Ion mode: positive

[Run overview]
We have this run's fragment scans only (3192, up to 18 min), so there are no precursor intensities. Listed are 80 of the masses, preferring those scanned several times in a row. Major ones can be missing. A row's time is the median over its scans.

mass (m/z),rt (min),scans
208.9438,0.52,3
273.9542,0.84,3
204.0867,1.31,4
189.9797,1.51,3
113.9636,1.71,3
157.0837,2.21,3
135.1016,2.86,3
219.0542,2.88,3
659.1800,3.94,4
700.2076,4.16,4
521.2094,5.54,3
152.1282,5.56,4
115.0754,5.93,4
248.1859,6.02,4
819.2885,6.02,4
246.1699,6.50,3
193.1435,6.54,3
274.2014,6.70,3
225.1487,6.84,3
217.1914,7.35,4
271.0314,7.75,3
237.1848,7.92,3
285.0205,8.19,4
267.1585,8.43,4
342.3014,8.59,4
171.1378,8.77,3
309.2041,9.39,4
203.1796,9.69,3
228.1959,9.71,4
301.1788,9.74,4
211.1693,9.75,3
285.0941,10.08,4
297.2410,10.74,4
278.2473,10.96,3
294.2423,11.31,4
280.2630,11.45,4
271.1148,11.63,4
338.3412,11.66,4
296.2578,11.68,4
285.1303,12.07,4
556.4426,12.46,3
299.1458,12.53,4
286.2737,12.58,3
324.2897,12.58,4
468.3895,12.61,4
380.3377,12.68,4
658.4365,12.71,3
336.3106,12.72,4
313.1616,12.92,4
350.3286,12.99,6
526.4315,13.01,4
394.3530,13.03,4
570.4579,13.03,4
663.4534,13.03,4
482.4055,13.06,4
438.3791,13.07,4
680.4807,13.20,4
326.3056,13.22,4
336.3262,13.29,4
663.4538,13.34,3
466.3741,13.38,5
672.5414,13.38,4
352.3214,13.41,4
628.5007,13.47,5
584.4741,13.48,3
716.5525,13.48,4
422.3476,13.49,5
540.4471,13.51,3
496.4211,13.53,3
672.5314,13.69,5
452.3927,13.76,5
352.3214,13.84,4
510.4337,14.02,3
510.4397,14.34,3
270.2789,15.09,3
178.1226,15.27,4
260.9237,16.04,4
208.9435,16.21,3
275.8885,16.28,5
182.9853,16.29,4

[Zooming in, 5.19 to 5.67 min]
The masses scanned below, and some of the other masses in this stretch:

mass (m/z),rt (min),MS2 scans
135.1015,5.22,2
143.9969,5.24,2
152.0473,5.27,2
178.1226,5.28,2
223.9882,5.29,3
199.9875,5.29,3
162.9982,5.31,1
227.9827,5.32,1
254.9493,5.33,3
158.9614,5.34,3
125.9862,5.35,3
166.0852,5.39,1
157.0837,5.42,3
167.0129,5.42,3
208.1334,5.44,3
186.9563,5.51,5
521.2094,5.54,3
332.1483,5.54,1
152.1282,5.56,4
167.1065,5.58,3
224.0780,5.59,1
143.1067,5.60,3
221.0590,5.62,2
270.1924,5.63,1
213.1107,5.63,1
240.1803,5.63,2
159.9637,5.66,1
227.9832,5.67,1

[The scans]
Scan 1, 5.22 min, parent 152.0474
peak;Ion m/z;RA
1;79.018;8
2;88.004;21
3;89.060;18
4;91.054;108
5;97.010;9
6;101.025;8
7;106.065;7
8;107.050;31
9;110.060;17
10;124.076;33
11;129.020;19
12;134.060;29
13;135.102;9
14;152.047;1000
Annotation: Fragments with one fitting formula: 107.050 C7H7O+, 91.054 C7H7+, 89.060 C4H9O2+, 79.018 C5H3O+. No formula scored well. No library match.

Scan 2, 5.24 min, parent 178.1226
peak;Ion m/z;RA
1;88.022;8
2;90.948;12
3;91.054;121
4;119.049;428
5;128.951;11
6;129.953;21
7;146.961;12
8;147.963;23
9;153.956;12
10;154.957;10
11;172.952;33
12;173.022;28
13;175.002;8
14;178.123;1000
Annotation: The ion is C11H16NO+.
Structure candidates for C11H16NO [M]+, most likely first:
- trimethyl(phenacyl)azanium, C[N+](C)(C)CC(=O)c1ccccc1 0.39
- not listed 0.61
Peak assignments:
- 91.054 = C7H7+ loss of C4H9NO
- 119.049 = C8H7O+ loss of C3H9N
- 178.123 = C11H16NO+ (precursor)

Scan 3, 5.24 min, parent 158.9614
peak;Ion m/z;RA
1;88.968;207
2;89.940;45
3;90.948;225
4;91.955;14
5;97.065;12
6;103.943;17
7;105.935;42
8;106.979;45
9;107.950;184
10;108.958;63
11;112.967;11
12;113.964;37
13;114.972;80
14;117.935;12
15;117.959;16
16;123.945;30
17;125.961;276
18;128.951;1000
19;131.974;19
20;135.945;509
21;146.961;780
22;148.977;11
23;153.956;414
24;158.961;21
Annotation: Reads as salt cluster ion.

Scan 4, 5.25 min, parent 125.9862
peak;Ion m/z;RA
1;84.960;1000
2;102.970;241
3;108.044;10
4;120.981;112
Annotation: Probably not a sample metabolite as such: calcium adduct ion, CaC3H4NO2+.

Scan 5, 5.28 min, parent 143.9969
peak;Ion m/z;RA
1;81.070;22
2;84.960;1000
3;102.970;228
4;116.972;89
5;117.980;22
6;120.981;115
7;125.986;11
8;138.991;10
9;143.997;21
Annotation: Reads as inorganic or metal-containing ion.

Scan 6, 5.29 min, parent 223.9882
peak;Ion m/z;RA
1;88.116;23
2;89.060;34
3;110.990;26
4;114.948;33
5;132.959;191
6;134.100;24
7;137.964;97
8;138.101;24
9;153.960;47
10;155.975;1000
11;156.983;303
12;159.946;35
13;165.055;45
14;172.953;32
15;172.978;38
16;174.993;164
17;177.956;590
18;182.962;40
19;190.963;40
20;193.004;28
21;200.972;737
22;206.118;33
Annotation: Reads as inorganic or metal-containing ion.

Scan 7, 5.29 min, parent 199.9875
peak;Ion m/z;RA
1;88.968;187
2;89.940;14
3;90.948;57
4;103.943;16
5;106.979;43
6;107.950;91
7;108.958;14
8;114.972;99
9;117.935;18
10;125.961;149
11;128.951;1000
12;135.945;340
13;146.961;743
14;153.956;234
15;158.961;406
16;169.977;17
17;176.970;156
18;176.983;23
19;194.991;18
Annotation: Reads as inorganic or metal-containing ion.

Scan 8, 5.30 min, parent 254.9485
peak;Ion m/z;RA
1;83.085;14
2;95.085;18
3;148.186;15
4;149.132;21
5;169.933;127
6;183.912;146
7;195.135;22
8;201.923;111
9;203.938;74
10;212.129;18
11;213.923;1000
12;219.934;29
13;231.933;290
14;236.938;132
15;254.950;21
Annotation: Reads as inorganic or metal-containing ion.

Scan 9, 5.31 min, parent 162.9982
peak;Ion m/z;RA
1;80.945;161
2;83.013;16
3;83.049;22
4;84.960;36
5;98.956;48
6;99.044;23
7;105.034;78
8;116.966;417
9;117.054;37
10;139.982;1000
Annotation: Reads as inorganic or metal-containing ion.

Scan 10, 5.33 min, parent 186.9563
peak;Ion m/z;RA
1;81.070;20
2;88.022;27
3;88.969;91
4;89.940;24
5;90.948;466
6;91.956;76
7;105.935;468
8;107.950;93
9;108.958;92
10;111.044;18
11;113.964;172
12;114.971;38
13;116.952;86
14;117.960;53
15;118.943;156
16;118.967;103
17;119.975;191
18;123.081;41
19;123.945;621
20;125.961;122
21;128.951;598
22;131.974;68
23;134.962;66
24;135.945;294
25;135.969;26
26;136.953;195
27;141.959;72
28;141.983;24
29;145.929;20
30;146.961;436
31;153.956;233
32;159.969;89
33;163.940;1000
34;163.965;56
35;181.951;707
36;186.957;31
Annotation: Reads as inorganic or metal-containing ion.

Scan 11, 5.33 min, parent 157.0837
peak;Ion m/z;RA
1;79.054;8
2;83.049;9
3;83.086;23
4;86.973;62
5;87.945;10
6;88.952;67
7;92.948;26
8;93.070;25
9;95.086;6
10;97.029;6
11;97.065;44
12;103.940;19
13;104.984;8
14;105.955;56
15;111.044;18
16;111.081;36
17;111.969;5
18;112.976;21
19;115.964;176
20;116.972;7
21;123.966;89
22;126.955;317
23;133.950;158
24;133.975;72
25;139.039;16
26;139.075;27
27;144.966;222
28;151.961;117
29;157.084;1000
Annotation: The ion is C6H14NaO3+. This ion alone may not settle the call.

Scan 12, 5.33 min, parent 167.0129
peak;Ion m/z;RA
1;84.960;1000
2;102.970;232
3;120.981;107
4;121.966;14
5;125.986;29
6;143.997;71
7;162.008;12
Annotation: Reads as inorganic or metal-containing ion.

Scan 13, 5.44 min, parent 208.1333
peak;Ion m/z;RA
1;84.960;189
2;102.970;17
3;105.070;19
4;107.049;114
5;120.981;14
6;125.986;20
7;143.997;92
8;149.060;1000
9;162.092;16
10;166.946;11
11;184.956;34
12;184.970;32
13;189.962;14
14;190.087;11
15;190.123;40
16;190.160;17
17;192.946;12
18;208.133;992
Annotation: The ion is C12H18NO2+.
Peak assignments:
- 107.049 = C7H7O+
- 149.060 = C9H9O2+ loss of C3H9N
- 208.133 = C12H18NO2+ (precursor)

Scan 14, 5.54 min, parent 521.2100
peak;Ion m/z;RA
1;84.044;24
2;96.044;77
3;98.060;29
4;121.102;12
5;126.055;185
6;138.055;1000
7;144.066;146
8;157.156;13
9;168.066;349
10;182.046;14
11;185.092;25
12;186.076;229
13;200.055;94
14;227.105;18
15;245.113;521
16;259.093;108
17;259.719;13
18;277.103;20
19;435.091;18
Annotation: The ion is C20H33N4O12+.
Peak assignments:
- 96.044 = C5H6NO+
- 126.055 = C6H8NO2+
- 138.055 = C7H8NO2+
- 144.066 = C6H10NO3+
- 168.066 = C8H10NO3+
- 186.076 = C8H12NO4+
- 200.055 = C8H10NO5+
- 245.113 = C10H17N2O5+
- 259.093 = C10H15N2O6+

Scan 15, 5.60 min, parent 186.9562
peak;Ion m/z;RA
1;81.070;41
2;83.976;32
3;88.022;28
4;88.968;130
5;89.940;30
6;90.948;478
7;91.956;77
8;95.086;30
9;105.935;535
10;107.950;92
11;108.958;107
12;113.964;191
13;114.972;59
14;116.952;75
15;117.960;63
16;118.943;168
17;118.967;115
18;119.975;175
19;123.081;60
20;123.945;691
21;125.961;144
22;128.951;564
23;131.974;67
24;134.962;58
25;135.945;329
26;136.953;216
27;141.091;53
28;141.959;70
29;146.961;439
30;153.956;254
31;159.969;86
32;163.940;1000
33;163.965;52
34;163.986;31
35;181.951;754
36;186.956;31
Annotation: Reads as inorganic or metal-containing ion.

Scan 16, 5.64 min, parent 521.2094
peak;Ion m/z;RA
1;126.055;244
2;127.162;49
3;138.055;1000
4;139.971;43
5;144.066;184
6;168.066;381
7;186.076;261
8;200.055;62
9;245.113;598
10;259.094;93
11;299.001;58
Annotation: C20H33N4O12+; most likely C20H32N4O12 as [M+H]+. No structure assigned.
Peak assignments:
- 126.055 = C6H8NO2+
- 138.055 = C7H8NO2+
- 144.066 = C6H10NO3+
- 168.066 = C8H10NO3+
- 186.076 = C8H12NO4+
- 200.055 = C8H10NO5+
- 245.113 = C10H17N2O5+
- 259.094 = C10H15N2O6+
- 299.001 = C6H7N2O12+

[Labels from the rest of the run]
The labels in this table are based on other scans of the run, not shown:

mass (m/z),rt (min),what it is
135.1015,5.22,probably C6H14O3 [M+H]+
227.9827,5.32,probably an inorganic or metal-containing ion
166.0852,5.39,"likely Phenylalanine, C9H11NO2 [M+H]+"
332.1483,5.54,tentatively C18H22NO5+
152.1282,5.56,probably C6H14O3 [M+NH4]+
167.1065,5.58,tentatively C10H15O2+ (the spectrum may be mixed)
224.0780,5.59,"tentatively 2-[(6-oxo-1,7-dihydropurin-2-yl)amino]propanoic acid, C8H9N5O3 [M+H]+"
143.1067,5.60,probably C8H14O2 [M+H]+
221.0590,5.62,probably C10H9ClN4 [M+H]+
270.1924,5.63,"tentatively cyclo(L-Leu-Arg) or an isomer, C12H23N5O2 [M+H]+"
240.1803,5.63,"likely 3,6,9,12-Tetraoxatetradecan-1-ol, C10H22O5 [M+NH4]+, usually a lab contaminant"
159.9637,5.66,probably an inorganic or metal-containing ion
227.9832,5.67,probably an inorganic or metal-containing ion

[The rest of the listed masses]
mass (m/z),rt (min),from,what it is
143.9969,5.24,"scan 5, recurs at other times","probably an inorganic or metal-containing ion (perhaps background, or a peak's tail)"
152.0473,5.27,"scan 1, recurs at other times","unknown (perhaps background, or a peak's tail)"
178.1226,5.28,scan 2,C11H16NO+
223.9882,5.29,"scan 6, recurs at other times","probably an inorganic or metal-containing ion (perhaps background, or a peak's tail)"
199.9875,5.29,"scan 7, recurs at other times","probably an inorganic or metal-containing ion (perhaps background, or a peak's tail)"
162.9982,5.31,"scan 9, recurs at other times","probably an inorganic or metal-containing ion (perhaps background, or a peak's tail)"
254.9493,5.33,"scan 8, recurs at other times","probably an inorganic or metal-containing ion (perhaps background, or a peak's tail)"
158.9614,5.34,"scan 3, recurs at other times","probably a salt cluster ion (perhaps background, or a peak's tail)"
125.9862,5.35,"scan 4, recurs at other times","probably a calcium adduct ion (perhaps background, or a peak's tail)"
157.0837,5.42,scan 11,probably C6H14NaO3+
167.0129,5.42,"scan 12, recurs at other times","probably an inorganic or metal-containing ion (perhaps background, or a peak's tail)"
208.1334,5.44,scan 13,C12H18NO2+
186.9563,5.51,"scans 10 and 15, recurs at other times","probably an inorganic or metal-containing ion (perhaps background, or a peak's tail)"
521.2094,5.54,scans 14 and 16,probably C20H32N4O12 [M+H]+
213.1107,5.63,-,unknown